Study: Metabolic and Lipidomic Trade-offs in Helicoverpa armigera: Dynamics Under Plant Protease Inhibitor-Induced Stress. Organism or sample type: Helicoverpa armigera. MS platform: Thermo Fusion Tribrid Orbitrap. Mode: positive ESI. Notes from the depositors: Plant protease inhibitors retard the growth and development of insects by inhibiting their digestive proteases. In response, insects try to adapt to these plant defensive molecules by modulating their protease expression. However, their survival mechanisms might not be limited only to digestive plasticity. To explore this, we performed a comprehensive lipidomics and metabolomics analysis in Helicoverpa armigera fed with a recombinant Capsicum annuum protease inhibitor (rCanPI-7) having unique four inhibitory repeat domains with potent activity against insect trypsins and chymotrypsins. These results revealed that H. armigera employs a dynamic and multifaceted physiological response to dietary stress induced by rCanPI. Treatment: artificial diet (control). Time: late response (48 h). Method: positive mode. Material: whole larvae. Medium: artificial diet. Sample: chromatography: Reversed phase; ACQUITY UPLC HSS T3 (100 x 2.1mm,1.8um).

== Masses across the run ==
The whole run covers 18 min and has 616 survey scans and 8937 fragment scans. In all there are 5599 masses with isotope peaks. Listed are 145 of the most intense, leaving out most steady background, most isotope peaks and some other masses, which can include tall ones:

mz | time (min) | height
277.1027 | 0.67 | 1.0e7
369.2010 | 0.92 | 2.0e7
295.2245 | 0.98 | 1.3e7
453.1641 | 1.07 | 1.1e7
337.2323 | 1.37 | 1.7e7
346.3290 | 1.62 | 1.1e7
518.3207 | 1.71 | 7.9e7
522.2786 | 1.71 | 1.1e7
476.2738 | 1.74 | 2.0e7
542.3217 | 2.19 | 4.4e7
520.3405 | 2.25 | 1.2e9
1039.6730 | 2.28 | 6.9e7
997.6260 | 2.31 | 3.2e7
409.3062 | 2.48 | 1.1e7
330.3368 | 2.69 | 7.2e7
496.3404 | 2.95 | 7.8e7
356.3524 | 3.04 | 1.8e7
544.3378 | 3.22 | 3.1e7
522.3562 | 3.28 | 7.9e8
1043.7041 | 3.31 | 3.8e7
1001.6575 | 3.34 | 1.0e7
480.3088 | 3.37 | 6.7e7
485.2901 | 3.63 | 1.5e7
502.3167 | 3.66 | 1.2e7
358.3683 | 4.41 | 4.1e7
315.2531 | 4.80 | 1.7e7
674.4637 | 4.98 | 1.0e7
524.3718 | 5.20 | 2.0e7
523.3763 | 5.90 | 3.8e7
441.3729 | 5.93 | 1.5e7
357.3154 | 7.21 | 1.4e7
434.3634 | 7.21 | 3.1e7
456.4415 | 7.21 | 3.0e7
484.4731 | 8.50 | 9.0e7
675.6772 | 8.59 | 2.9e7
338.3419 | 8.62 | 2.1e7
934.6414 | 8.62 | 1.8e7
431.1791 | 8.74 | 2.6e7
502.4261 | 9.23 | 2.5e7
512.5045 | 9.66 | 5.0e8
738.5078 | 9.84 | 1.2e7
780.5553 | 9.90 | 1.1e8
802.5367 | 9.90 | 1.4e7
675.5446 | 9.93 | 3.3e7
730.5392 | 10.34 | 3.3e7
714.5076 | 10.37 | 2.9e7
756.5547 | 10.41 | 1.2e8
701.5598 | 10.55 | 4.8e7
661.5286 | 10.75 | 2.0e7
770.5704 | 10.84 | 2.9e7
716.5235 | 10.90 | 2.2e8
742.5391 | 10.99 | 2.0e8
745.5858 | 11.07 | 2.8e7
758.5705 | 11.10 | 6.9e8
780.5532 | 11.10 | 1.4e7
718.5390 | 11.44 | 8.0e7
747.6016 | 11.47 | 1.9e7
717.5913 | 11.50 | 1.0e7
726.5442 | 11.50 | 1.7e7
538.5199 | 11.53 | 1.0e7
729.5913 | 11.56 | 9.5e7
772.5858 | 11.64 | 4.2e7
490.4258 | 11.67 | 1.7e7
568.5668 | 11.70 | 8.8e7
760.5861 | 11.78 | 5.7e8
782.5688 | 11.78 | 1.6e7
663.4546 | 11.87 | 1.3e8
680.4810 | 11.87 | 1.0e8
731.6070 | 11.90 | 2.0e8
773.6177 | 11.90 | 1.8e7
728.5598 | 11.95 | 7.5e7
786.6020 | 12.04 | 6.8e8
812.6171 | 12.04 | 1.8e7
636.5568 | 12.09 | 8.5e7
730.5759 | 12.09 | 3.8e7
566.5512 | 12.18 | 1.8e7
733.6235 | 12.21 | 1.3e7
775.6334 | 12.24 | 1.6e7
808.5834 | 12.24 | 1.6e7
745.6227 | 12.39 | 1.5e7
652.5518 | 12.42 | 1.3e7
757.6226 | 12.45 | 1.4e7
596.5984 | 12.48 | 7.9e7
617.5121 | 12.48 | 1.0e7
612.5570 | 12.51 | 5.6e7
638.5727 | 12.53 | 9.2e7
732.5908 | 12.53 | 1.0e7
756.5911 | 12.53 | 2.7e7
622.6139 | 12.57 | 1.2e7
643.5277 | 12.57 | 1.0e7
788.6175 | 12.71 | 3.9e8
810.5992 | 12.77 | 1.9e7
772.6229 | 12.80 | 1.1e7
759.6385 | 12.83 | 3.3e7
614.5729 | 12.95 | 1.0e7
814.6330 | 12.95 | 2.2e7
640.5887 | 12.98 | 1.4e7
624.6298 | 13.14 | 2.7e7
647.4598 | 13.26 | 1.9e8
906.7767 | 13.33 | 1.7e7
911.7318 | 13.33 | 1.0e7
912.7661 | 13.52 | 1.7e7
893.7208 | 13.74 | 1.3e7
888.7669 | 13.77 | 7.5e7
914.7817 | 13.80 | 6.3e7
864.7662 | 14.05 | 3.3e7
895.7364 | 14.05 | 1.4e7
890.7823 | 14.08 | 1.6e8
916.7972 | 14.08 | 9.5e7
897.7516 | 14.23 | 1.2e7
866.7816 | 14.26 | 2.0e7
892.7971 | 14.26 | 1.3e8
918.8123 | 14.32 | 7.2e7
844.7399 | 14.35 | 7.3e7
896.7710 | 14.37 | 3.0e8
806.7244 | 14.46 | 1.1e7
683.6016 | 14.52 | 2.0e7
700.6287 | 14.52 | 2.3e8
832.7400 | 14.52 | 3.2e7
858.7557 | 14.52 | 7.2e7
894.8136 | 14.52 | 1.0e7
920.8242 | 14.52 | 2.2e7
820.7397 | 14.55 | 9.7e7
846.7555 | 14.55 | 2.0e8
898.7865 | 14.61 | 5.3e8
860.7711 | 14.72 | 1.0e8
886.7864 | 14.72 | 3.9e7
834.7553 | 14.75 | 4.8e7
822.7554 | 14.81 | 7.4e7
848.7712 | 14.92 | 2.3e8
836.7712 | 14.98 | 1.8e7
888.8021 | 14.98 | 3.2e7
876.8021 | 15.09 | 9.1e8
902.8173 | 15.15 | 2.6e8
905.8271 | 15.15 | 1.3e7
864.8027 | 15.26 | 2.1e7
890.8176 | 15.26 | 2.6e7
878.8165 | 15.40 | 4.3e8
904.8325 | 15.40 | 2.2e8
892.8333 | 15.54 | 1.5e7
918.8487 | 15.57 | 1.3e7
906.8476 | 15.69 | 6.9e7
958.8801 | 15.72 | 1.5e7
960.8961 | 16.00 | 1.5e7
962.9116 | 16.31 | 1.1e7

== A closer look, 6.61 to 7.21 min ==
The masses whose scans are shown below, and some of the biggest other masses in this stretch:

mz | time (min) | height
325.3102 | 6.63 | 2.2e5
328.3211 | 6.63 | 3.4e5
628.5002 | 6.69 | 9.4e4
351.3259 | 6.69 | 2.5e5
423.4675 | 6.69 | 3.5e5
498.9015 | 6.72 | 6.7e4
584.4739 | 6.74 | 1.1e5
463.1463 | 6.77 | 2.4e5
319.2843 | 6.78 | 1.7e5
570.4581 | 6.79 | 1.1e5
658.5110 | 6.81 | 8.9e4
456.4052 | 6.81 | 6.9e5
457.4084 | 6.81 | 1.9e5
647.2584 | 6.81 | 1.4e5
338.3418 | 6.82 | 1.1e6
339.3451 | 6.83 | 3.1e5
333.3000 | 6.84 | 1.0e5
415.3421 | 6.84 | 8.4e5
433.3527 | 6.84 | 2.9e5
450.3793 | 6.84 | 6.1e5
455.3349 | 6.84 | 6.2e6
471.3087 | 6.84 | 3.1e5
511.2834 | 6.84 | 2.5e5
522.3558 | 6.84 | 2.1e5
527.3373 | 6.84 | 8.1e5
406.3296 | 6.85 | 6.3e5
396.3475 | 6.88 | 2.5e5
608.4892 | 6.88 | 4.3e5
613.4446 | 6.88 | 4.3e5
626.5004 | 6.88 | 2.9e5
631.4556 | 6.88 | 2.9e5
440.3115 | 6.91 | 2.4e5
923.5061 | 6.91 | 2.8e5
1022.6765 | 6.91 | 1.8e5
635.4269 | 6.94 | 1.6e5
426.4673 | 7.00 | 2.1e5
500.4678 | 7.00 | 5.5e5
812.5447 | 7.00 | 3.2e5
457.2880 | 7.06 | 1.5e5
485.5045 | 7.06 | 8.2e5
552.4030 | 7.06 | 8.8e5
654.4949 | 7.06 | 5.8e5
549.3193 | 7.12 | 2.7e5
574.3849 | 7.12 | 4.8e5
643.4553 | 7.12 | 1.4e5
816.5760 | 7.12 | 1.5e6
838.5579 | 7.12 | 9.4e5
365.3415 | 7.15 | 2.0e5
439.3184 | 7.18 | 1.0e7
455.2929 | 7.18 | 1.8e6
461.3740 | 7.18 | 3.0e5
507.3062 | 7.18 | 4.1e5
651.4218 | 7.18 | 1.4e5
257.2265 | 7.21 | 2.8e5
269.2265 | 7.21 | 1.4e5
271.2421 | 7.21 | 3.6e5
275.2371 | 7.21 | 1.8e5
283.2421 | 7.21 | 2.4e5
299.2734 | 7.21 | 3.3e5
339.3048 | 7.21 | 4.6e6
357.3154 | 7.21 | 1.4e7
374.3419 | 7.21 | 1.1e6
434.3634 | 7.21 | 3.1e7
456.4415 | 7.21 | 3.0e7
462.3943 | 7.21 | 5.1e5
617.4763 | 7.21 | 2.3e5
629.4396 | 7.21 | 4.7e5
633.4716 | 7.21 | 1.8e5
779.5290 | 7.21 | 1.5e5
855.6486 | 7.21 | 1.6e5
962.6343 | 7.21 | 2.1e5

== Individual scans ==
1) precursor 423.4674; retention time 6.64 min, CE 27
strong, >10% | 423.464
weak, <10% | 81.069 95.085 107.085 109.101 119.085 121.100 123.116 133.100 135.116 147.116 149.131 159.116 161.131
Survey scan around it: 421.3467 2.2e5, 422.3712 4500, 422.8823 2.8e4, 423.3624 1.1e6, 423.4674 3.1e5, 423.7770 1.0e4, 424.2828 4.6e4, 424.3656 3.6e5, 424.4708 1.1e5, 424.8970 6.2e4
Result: Fragments with one fitting formula: 161.131 C12H17+, 159.116 C12H15+, 149.131 C11H17+, 147.116 C11H15+, 135.116 C10H15+, 133.100 C10H13+, 123.116 C9H15+, 121.100 C9H13+, 119.085 C9H11+, 109.101 C8H13+, 107.085 C8H11+, 95.085 C7H11+, 81.069 C6H9+. Ranked ion formulas (unconfirmed): C28H59N2+, score 0.48. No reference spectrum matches. The spectrum may be mixed.

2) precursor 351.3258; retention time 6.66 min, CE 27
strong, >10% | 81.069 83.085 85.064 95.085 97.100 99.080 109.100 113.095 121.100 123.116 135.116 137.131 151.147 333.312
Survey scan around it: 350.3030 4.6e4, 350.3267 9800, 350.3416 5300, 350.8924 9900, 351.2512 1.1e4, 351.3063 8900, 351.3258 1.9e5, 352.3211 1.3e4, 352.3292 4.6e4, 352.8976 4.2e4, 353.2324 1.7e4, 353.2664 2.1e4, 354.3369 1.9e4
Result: Best ion formula, uncertain: C23H43O2+. Estimated probability 0.77.
Fragment ions:
  333.312 = C23H41O+ loss of H2O
  151.147 = C11H19+
  137.131 = C10H17+
  135.116 = C10H15+
  123.116 = C9H15+
  121.100 = C9H13+
  113.095 = C7H13O+
  109.100 = C8H13+
  99.080 = C6H11O+
  97.100 = C7H13+
  95.085 = C7H11+
  85.064 = C5H9O+
  83.085 = C6H11+
  81.069 = C6H9+

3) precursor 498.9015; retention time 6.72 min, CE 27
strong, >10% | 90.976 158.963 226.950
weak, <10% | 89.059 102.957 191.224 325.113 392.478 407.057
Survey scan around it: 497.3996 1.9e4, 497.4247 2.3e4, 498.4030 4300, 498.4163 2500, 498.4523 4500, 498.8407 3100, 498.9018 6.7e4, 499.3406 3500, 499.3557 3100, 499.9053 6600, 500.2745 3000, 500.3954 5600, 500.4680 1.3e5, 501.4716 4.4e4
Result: Likely salt cluster ion. Estimated probability 0.96.

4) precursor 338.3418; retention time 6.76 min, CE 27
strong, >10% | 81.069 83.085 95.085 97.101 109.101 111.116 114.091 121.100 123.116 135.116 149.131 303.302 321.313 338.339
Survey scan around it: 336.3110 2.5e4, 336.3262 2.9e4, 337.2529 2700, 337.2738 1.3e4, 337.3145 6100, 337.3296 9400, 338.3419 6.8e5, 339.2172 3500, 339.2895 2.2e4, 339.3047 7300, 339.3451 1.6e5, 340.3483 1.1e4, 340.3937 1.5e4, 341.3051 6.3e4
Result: Ion formula C22H44NO+; adduct and structure open. Estimated probability 1.00. Class: Fatty Acyls. Possibly formed in the source.
Fragment ions:
  338.339 = C22H44NO+ precursor
  321.313 = C22H41O+ loss of NH3
  303.302 = C22H39+ loss of H2O + NH3
  149.131 = C11H17+
  135.116 = C10H15+
  123.116 = C9H15+
  121.100 = C9H13+
  114.091 = C6H12NO+
  111.116 = C8H15+
  109.101 = C8H13+
  97.101 = C7H13+
  95.085 = C7H11+
  83.085 = C6H11+
  81.069 = C6H9+

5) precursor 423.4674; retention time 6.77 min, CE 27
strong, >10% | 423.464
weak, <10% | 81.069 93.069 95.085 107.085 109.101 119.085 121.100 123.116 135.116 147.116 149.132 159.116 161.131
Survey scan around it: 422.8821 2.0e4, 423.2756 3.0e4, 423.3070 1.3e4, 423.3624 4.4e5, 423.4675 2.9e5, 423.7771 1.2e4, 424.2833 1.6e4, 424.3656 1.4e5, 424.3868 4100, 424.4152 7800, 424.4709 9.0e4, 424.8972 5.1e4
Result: Fragments with one fitting formula: 161.131 C12H17+, 159.116 C12H15+, 149.132 C11H17+, 147.116 C11H15+, 135.116 C10H15+, 123.116 C9H15+, 121.100 C9H13+, 119.085 C9H11+, 109.101 C8H13+, 107.085 C8H11+, 95.085 C7H11+, 93.069 C7H9+, 81.069 C6H9+. No formula scored well. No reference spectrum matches. The spectrum may be mixed.

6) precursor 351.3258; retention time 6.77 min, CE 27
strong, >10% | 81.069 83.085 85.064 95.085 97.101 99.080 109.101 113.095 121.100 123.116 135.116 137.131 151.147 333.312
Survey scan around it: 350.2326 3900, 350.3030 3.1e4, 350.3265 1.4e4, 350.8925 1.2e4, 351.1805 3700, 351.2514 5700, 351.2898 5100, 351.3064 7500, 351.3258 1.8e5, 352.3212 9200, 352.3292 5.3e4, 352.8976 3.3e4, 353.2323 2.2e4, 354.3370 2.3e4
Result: Best ion formula, uncertain: C23H43O2+. Estimated probability 0.77.
Fragment ions:
  151.147 = C11H19+
  137.131 = C10H17+
  135.116 = C10H15+
  123.116 = C9H15+
  121.100 = C9H13+
  113.095 = C7H13O+
  109.101 = C8H13+
  99.080 = C6H11O+
  97.101 = C7H13+
  95.085 = C7H11+
  85.064 = C5H9O+
  83.085 = C6H11+
  81.069 = C6H9+

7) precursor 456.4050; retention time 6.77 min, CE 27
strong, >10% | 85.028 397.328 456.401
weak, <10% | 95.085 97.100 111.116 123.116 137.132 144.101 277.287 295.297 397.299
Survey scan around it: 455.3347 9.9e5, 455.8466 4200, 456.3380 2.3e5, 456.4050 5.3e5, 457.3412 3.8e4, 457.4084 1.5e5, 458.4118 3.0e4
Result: CAR 20:0, C27H53NO4, [M+H]+; acylcarnitine by its class-specific fragments.
Fragment ions:
  456.401 = C27H54NO4+ precursor
  397.328 = C24H45O4+ loss of C3H9N
  295.297 = C20H39O+
  85.028 = C4H5O2+

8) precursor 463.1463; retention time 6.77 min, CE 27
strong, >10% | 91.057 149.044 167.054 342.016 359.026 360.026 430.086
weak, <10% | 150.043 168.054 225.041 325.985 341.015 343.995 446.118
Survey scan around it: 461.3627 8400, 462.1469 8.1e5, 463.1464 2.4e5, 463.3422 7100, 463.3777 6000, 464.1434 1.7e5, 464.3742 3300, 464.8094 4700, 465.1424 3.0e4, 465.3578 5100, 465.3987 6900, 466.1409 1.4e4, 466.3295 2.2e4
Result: Likely siloxane background ion. Estimated probability 0.95.

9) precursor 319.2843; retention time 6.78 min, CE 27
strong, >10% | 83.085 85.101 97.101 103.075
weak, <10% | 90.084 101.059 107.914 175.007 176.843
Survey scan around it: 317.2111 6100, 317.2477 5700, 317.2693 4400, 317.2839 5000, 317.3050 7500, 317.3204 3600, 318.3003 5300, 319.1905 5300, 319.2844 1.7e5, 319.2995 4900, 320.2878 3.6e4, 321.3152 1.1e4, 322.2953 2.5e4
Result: Likely formula C18H38O4 ([M+H]+, ion C18H39O4+). Estimated probability 0.94.
Chance of each structure for C18H38O4 [M+H]+:
  1-[2-[2-(2-methoxyethoxy)ethoxy]ethoxy]undecane, CCCCCCCCCCCOCCOCCOCCOC: 0.11
  other: 0.89
Fragment ions:
  103.075 = C5H11O2+
  101.059 = C5H9O2+
  97.101 = C7H13+
  85.101 = C6H13+
  83.085 = C6H11+

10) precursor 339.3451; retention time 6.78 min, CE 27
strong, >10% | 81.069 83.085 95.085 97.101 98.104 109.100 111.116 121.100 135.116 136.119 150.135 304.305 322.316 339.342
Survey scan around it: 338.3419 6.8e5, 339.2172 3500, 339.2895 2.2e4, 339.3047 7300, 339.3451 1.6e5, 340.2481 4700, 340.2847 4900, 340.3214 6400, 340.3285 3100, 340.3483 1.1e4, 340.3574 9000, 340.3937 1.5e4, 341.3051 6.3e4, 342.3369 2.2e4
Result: A weak lead: FA 22:1 amide, C22H43NO, [M+H]+. What was isolated is the M+1 isotope of that ion. Estimated probability 0.91.

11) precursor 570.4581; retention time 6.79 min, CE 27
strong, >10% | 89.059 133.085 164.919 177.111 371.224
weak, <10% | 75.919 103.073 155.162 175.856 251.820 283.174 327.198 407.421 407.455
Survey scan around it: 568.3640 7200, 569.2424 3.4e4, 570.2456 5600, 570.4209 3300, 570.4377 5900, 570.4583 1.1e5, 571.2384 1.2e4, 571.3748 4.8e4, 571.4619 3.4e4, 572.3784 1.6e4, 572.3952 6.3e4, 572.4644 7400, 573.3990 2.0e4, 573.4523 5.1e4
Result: Likely formula C29H60O9 ([M+NH4]+, ion C29H64NO9+). Estimated probability 0.93. Class: Organooxygen compounds.
Chance of each structure for C29H60O9 [M+NH4]+:
  CCCCCCCCCCCC(C)OCCOCCOCCOCCOCCOCCOCCOCCO: 0.26
  CCCCCCCCCCCCCOCCOCCOCCOCCOCCOCCOCCOCCO: 0.14
  CCCCCCCCCCC(CC)OCCOCCOCCOCCOCCOCCOCCOCCO (in silico): 0.04
  CCCCCCC(CCCCCC)OCCOCCOCCOCCOCCOCCOCCOCCO (in silico): 0.03
  other: 0.53
Fragment ions:
  407.421 = C28H55O+
  371.224 = C16H35O9+
  327.198 = C14H31O8+
  283.174 = C12H27O7+
  177.111 = C8H17O4+
  133.085 = C6H13O3+
  89.059 = C4H9O2+

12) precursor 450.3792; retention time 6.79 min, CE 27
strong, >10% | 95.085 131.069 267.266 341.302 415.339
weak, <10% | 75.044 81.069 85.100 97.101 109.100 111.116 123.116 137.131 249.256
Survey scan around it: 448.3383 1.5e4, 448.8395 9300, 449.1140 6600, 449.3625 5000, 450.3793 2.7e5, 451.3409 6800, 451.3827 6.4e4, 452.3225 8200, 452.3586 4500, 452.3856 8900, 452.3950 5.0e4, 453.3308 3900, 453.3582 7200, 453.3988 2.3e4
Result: Likely formula C24H48O6 ([M+NH4]+, ion C24H52NO6+). Estimated probability 1.00. Class: Glycerolipids.
Chance of each structure for C24H48O6 [M+NH4]+:
  3-(2,3-Dihydroxypropoxy)-2-hydroxypropyl stearate, CCCCCCCCCCCCCCCCCC(=O)OCC(O)COCC(O)CO: 0.49
  CCCCCCCCCCCCCCCCCC(=O)OC(CO)COCC(O)CO: 0.09
  CC(C)CCCCCCCCCCCCCCC(=O)OCC(O)COCC(O)CO: 0.07
  [2-(2,3-dihydroxypropoxy)-3-hydroxypropyl] octadecanoate, CCCCCCCCCCCCCCCCCC(=O)OCC(CO)OCC(O)CO: 0.04
  other: 0.31
Fragment ions:
  415.339 = C24H47O5+ loss of H2O + NH3
  341.302 = C21H41O3+
  137.131 = C10H17+
  131.069 = C6H11O3+
  123.116 = C9H15+
  111.116 = C8H15+
  109.100 = C8H13+
  97.101 = C7H13+
  95.085 = C7H11+
  81.069 = C6H9+
  75.044 = C3H7O2+

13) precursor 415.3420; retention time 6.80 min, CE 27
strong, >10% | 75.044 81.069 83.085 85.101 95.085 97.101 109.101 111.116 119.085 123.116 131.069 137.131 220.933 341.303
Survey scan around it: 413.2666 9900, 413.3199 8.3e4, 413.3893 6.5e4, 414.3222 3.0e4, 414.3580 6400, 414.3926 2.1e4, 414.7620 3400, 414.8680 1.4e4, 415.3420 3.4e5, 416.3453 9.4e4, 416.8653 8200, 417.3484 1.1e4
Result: Elutes with scan 12, and the two masses fit one molecule, C24H48O6, as [M+NH4]+ there and [M+H-H2O]+ here. The ion is then C24H47O5+.
Fragment ions:
  341.303 = C21H41O3+ loss of C3H6O2
  137.131 = C10H17+
  131.069 = C6H11O3+
  123.116 = C9H15+
  119.085 = C9H11+
  111.116 = C8H15+
  109.101 = C8H13+
  97.101 = C7H13+
  95.085 = C7H11+
  85.101 = C6H13+
  83.085 = C6H11+
  81.069 = C6H9+
  75.044 = C3H7O2+

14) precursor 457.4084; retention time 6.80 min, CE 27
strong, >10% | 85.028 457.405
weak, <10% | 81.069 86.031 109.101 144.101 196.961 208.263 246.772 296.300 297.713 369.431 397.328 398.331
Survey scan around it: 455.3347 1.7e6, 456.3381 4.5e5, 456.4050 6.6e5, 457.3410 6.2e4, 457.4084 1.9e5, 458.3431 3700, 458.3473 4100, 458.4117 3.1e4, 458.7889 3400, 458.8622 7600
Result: Ion formula C27H54NO4+; adduct and structure open. What was isolated is the M+1 isotope of that ion. Estimated probability 0.98.

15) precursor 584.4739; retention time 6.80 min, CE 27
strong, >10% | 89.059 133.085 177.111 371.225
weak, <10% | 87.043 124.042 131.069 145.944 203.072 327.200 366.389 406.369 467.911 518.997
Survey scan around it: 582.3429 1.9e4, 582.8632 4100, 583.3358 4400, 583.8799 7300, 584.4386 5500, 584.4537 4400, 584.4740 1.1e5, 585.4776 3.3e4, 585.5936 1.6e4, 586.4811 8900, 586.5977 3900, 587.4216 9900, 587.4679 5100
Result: Tentatively CCCCCCCCCCCCCCOCCOCCOCCOCCOCCOCCOCCOCCO or a related isomer (C30H62O9, [M+NH4]+). Estimated probability 0.59. Class: Organooxygen compounds.
Fragment ions:
  371.225 = C16H35O9+
  327.200 = C14H31O8+
  177.111 = C8H17O4+
  133.085 = C6H13O3+
  131.069 = C6H11O3+
  89.059 = C4H9O2+
  87.043 = C4H7O2+

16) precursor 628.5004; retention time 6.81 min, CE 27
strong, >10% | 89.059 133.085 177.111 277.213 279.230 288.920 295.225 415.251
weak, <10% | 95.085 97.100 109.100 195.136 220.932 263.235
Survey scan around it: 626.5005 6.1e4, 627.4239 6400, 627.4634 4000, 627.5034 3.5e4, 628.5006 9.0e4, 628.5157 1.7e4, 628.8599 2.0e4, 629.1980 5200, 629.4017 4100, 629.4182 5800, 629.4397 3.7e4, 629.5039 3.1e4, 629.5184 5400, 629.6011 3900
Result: Tentatively CCCCCCCCCCCCCCOCCOCCOCCOCCOCCOCCOCCOCCOCCO or a related isomer (C32H66O10, [M+NH4]+). Estimated probability 0.61. Class: Organooxygen compounds.
Fragment ions:
  415.251 = C18H39O10+
  295.225 = C18H31O3+
  279.230 = C18H31O2+
  263.235 = C18H31O+
  195.136 = C12H19O2+
  177.111 = C8H17O4+
  133.085 = C6H13O3+
  109.100 = C8H13+
  97.100 = C7H13+
  95.085 = C7H11+
  89.059 = C4H9O2+

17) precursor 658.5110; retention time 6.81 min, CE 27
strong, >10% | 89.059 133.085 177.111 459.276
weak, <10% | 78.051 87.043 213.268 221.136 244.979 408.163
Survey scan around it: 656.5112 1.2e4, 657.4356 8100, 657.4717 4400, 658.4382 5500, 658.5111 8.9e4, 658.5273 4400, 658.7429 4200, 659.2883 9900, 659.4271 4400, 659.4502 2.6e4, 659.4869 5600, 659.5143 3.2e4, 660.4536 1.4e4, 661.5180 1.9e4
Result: Likely formula C33H68O11 ([M+NH4]+, ion C33H72NO11+). Estimated probability 0.78. Class: Organooxygen compounds.
Chance of each structure for C33H68O11 [M+NH4]+:
  C13-Alcohol-10-ethoxylate, CCCCCCCCCCCCCOCCOCCOCCOCCOCCOCCOCCOCCOCCOCCO: 0.23
  CCCCCCCCCCCC(C)OCCOCCOCCOCCOCCOCCOCCOCCOCCOCCO: 0.20
  CC(C)CCCCCCCCCCOCCOCCOCCOCCOCCOCCOCCOCCOCCOCCO: 0.05
  other: 0.52
Fragment ions:
  459.276 = C20H43O11+
  221.136 = C10H21O5+
  177.111 = C8H17O4+
  133.085 = C6H13O3+
  89.059 = C4H9O2+
  87.043 = C4H7O2+

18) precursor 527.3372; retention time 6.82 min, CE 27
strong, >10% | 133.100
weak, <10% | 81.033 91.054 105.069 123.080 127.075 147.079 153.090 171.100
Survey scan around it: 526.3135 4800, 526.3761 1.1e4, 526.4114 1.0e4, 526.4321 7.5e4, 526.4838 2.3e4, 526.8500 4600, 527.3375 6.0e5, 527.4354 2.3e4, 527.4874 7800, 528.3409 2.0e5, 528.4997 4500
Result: Best ion formula, uncertain: C32H47O6+. Estimated probability 0.80.
Fragment ions:
  147.079 = C10H11O+
  133.100 = C10H13+
  91.054 = C7H7+

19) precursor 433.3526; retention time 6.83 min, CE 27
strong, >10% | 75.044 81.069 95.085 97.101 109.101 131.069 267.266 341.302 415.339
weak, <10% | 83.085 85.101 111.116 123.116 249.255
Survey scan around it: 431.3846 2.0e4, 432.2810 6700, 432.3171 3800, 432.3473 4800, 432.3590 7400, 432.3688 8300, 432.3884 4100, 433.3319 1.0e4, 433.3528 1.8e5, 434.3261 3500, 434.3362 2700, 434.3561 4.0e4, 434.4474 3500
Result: Elutes with scan 12, and the two masses fit one molecule, C24H48O6, as [M+NH4]+ there and [M+H]+ here. Tentatively 3-(2,3-Dihydroxypropoxy)-2-hydroxypropyl stearate, CCCCCCCCCCCCCCCCCC(=O)OCC(O)COCC(O)CO or a related isomer (C24H48O6, [M+H]+). Estimated probability 0.53. Class: Glycerolipids.
Fragment ions:
  415.339 = C24H47O5+ loss of H2O
  341.302 = C21H41O3+ loss of C3H8O3
  267.266 = C18H35O+
  131.069 = C6H11O3+
  123.116 = C9H15+
  111.116 = C8H15+
  109.101 = C8H13+
  97.101 = C7H13+
  95.085 = C7H11+
  85.101 = C6H13+
  83.085 = C6H11+
  81.069 = C6H9+
  75.044 = C3H7O2+

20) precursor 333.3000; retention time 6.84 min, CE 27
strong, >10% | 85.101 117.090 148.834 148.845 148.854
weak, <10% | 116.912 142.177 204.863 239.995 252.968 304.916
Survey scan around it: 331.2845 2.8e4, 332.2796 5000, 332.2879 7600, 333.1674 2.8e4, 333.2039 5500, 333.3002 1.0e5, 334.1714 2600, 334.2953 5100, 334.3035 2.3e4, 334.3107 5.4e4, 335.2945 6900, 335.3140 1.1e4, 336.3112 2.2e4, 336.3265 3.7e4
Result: Best ion formula, uncertain: C19H41O4+. Estimated probability 0.69.
Chance of each structure for C19H40O4 [M+H]+:
  2-[2-(2-tridecoxyethoxy)ethoxy]ethanol, CCCCCCCCCCCCCOCCOCCOCCO: 0.09
  1-[1-(1-decoxypropan-2-yloxy)propan-2-yloxy]propan-2-ol, CCCCCCCCCCOCC(C)OCC(C)OCC(C)O: 0.09
  other: 0.82
Fragment ions:
  117.090 = C6H13O2+
  85.101 = C6H13+

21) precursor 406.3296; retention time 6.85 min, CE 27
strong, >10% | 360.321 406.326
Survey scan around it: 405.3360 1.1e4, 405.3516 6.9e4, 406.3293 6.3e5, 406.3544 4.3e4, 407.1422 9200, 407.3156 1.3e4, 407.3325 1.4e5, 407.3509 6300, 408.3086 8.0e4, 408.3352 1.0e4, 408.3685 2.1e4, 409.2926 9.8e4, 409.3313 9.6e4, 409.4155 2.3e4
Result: Best ion formula, uncertain: C23H45NNaO3+. This scan alone may not settle the call. Estimated probability 0.70.
Chance of each structure for C23H45NO3 [M+Na]+:
  Serinolamide A, CCCCCCCCCCCCCC=CCCC(=O)N(C)C(CO)COC: 0.17
  other: 0.83
Fragment ions:
  406.326 = C23H45NNaO3+ precursor
  360.321 = C22H43NNaO+ loss of CH2O2

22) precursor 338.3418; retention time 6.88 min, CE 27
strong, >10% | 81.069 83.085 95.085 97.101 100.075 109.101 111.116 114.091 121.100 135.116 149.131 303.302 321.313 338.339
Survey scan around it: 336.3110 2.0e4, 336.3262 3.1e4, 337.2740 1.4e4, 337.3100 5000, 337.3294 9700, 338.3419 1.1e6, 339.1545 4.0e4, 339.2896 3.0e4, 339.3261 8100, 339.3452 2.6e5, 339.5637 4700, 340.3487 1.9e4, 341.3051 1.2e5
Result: Ion formula C22H44NO+; adduct and structure open. Estimated probability 1.00. Class: Fatty Acyls. Possibly formed in the source.
Fragment ions:
  338.339 = C22H44NO+ precursor
  321.313 = C22H41O+ loss of NH3
  303.302 = C22H39+ loss of H2O + NH3
  149.131 = C11H17+
  135.116 = C10H15+
  121.100 = C9H13+
  114.091 = C6H12NO+
  111.116 = C8H15+
  109.101 = C8H13+
  100.075 = C5H10NO+
  97.101 = C7H13+
  95.085 = C7H11+
  83.085 = C6H11+
  81.069 = C6H9+

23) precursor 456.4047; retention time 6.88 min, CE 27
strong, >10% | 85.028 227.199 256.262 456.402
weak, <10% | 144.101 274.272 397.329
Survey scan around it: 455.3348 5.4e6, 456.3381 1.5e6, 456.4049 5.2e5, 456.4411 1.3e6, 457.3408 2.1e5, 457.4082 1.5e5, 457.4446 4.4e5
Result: Ion formula C27H54NO4+; adduct and structure open. Estimated probability 0.99. Class: Fatty Acyls.
Fragment ions:
  456.402 = C27H54NO4+ precursor
  397.329 = C24H45O4+ loss of C3H9N
  274.272 = C16H36NO2+
  256.262 = C16H34NO+
  227.199 = C14H27O2+
  85.028 = C4H5O2+

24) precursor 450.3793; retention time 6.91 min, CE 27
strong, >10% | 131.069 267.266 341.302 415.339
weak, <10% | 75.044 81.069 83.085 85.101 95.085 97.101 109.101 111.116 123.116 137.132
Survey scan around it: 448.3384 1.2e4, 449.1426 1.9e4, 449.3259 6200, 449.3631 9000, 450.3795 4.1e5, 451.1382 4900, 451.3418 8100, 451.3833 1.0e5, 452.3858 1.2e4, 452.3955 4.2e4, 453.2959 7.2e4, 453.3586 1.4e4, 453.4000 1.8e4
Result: Appears at about the same time as scan 19, and together they fit one molecule, C24H48O6, as [M+H]+ there and [M+NH4]+ here. So this ion is probably C24H52NO6+.
Chance of each structure for C24H48O6 [M+NH4]+:
  3-(2,3-Dihydroxypropoxy)-2-hydroxypropyl stearate, CCCCCCCCCCCCCCCCCC(=O)OCC(O)COCC(O)CO: 0.49
  CCCCCCCCCCCCCCCCCC(=O)OC(CO)COCC(O)CO: 0.09
  CC(C)CCCCCCCCCCCCCCC(=O)OCC(O)COCC(O)CO: 0.07
  [2-(2,3-dihydroxypropoxy)-3-hydroxypropyl] octadecanoate, CCCCCCCCCCCCCCCCCC(=O)OCC(CO)OCC(O)CO: 0.04
  other: 0.31
Fragment ions:
  415.339 = C24H47O5+ loss of H2O + NH3
  341.302 = C21H41O3+
  131.069 = C6H11O3+
  123.116 = C9H15+
  111.116 = C8H15+
  109.101 = C8H13+
  97.101 = C7H13+
  95.085 = C7H11+
  85.101 = C6H13+
  83.085 = C6H11+
  81.069 = C6H9+
  75.044 = C3H7O2+

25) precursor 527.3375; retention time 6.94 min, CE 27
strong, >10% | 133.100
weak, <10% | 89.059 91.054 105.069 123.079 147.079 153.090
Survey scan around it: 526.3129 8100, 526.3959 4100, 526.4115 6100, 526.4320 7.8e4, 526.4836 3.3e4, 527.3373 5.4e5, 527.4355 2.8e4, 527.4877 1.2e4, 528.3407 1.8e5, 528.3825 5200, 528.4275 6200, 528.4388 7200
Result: Likely formula C32H46O6 ([M+H]+, ion C32H47O6+). Estimated probability 0.78.
Fragment ions:
  147.079 = C10H11O+
  133.100 = C10H13+
  91.054 = C7H7+

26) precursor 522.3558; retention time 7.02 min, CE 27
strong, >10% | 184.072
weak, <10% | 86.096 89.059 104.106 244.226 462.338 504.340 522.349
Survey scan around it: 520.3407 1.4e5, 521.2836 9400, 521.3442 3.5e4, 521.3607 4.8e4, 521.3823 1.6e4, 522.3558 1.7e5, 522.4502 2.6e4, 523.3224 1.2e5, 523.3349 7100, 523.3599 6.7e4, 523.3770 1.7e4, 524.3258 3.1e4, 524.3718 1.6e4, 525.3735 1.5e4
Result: lysophosphatidylcholine; LPC 18:1; C26H52NO7P; [M+H]+. Double-bond position and branching are not determined.
Fragment ions:
  522.349 = C26H53NO7P+ precursor
  184.072 = C5H15NO4P+
  104.106 = C5H14NO+

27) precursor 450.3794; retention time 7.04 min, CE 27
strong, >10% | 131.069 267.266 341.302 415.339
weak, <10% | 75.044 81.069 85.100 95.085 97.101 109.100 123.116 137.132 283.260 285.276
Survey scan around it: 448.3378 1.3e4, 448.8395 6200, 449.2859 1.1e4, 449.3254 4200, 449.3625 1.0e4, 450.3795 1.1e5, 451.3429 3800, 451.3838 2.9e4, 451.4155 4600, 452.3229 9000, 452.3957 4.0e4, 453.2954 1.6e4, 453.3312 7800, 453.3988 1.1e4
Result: This mass peaks at the same time as that of scan 19, and the two masses fit one molecule, C24H48O6, as [M+H]+ there and [M+NH4]+ here. That would make the ion C24H52NO6+.
Chance of each structure for C24H48O6 [M+NH4]+:
  3-(2,3-Dihydroxypropoxy)-2-hydroxypropyl stearate, CCCCCCCCCCCCCCCCCC(=O)OCC(O)COCC(O)CO: 0.49
  CCCCCCCCCCCCCCCCCC(=O)OC(CO)COCC(O)CO: 0.09
  CC(C)CCCCCCCCCCCCCCC(=O)OCC(O)COCC(O)CO: 0.07
  [2-(2,3-dihydroxypropoxy)-3-hydroxypropyl] octadecanoate, CCCCCCCCCCCCCCCCCC(=O)OCC(CO)OCC(O)CO: 0.04
  other: 0.31
Fragment ions:
  415.339 = C24H47O5+ loss of H2O + NH3
  341.302 = C21H41O3+
  137.132 = C10H17+
  131.069 = C6H11O3+
  123.116 = C9H15+
  109.100 = C8H13+
  97.101 = C7H13+
  95.085 = C7H11+
  85.100 = C6H13+
  81.069 = C6H9+
  75.044 = C3H7O2+

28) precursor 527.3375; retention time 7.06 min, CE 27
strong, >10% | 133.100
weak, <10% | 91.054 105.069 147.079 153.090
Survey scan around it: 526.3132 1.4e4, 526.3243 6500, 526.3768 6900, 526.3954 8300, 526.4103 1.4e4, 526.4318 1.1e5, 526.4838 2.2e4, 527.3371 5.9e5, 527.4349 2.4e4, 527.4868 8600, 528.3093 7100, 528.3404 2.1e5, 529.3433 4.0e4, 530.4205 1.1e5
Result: Likely formula C32H46O6 ([M+H]+, ion C32H47O6+). Estimated probability 0.78.
Fragment ions:
  147.079 = C10H11O+
  133.100 = C10H13+
  91.054 = C7H7+

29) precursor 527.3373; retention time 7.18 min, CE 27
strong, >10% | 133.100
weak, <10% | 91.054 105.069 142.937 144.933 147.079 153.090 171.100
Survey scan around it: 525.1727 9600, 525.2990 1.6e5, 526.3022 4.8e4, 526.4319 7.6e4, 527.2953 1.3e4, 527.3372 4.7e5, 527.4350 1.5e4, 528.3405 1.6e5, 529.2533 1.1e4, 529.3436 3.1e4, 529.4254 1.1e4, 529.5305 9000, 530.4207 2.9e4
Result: Likely formula C32H46O6 ([M+H]+, ion C32H47O6+). Estimated probability 0.78.
Fragment ions:
  133.100 = C10H13+
  91.054 = C7H7+

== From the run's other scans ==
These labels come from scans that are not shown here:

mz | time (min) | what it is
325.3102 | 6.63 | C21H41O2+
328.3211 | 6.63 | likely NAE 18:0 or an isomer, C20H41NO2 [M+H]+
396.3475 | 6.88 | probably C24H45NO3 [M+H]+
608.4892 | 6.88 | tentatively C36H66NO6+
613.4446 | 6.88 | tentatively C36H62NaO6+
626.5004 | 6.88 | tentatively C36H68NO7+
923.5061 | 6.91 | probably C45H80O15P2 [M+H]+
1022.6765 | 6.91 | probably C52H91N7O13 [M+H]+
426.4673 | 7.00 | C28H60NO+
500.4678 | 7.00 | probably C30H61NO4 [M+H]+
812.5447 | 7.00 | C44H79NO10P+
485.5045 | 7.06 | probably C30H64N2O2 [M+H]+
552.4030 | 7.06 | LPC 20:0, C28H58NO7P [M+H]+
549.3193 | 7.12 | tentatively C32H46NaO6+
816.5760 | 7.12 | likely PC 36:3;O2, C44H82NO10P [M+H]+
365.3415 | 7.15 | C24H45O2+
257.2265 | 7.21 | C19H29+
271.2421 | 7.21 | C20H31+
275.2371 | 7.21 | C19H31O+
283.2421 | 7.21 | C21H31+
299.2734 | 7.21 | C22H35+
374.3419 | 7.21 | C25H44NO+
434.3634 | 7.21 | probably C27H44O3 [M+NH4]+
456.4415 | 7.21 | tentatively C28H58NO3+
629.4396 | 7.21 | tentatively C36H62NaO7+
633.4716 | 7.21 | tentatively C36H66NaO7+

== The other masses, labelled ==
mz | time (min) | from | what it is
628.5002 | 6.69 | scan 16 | tentatively CCCCCCCCCCCCCCOCCOCCOCCOCCOCCOCCOCCOCCOCCO or an isomer, C32H66O10 [M+NH4]+, usually a lab contaminant
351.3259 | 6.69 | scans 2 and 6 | tentatively C23H43O2+
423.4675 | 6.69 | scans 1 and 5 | unassigned
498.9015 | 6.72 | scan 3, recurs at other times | probably a salt cluster ion (perhaps background, or a peak's tail)
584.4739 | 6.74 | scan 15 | tentatively CCCCCCCCCCCCCCOCCOCCOCCOCCOCCOCCOCCOCCO or an isomer, C30H62O9 [M+NH4]+, usually a lab contaminant
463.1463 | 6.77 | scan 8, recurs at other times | probably a siloxane background ion (perhaps background, or a peak's tail)
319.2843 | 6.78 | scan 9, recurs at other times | probably C18H38O4 [M+H]+ (perhaps background, or a peak's tail)
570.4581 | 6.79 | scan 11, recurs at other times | probably C29H60O9 [M+NH4]+ (perhaps background, or a peak's tail)
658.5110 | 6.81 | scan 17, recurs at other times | probably C33H68O11 [M+NH4]+ (perhaps background, or a peak's tail)
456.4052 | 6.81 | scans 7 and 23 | CAR 20:0, C27H53NO4 [M+H]+
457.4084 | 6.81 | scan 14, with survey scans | probably an isotope peak of 456.4052
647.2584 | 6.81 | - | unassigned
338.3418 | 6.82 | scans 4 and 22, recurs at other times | C22H44NO+ (perhaps background, or a peak's tail)
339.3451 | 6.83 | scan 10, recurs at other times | perhaps an isotope peak of C22H44NO+ (perhaps background, or a peak's tail)
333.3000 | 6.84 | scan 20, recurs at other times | tentatively C19H41O4+ (perhaps background, or a peak's tail)
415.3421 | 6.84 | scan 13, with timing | probably [M+H-H2O]+ of the molecule that gives 433.3527 (C24H48O6), usually a lab contaminant
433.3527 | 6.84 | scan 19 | tentatively 3-(2,3-Dihydroxypropoxy)-2-hydroxypropyl stearate or an isomer, C24H48O6 [M+H]+, usually a lab contaminant
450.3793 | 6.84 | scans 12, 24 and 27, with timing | probably [M+NH4]+ of the molecule that gives 433.3527 (C24H48O6), usually a lab contaminant
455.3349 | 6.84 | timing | probably [M+Na]+ of the molecule that gives 433.3527 (C24H48O6), usually a lab contaminant
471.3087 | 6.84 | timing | probably [M+K]+ of the molecule that gives 433.3527 (C24H48O6), usually a lab contaminant
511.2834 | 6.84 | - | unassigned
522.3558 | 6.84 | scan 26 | LPC 18:1, C26H52NO7P [M+H]+
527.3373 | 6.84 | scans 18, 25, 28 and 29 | probably C32H46O6 [M+H]+
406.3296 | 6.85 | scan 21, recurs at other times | tentatively C23H45NNaO3+ (perhaps background, or a peak's tail)
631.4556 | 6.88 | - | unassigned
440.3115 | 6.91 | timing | probably [M+2Na-H]+ of the molecule that gives 396.3475 (C24H45NO3)
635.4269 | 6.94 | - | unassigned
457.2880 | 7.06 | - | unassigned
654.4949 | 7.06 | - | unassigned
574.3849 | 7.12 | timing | probably [M+Na]+ of the molecule that gives 552.4030 (LPC 20:0)
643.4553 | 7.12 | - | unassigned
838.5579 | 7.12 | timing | probably [M+Na]+ of the molecule that gives 816.5760 (likely PC 36:3;O2)
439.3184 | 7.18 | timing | probably [M+Na]+ of the molecule that gives 434.3634 (C27H44O3)
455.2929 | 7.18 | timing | probably [M+K]+ of the molecule that gives 434.3634 (C27H44O3)
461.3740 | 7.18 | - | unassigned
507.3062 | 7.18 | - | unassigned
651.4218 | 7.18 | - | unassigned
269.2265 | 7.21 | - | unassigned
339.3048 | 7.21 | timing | probably [M+H-H2O]+ of the molecule that gives 374.3419 (C25H40O)
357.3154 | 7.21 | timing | probably [M+H]+ of the molecule that gives 374.3419 (C25H40O)
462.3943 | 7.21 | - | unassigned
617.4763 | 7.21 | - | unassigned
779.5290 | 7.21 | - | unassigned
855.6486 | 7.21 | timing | probably [2M+Na]+ of the molecule that gives 434.3634 (C27H44O3)
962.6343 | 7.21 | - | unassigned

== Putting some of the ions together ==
- At 6.84 min, 5 masses probably come from one molecule, tentatively 3-(2,3-Dihydroxypropoxy)-2-hydroxypropyl stearate or an isomer (C24H48O6), usually a lab contaminant: 433.3527 [M+H]+, 455.3349 [M+Na]+, 450.3793 [M+NH4]+, 471.3087 [M+K]+ and 415.3421 [M+H-H2O]+.
- At 6.88 min, 2 masses probably come from one molecule, C24H45NO3: 396.3475 [M+H]+ and 440.3115 [M+2Na-H]+.
- At 7.06 min, 2 masses probably come from one molecule, LPC 20:0 (C28H58NO7P): 552.4030 [M+H]+ and 574.3849 [M+Na]+.
- At 7.12 min, 2 masses probably come from one molecule, likely PC 36:3;O2 (C44H82NO10P): 816.5760 [M+H]+ and 838.5579 [M+Na]+.
- At 7.21 min, 4 masses probably come from one molecule, C27H44O3: 434.3634 [M+NH4]+, 439.3184 [M+Na]+, 455.2929 [M+K]+ and 855.6486 [2M+Na]+.
- At 7.21 min, 3 masses probably come from one molecule, C25H40O: 374.3419 [M+NH4]+, 357.3154 [M+H]+ and 339.3048 [M+H-H2O]+.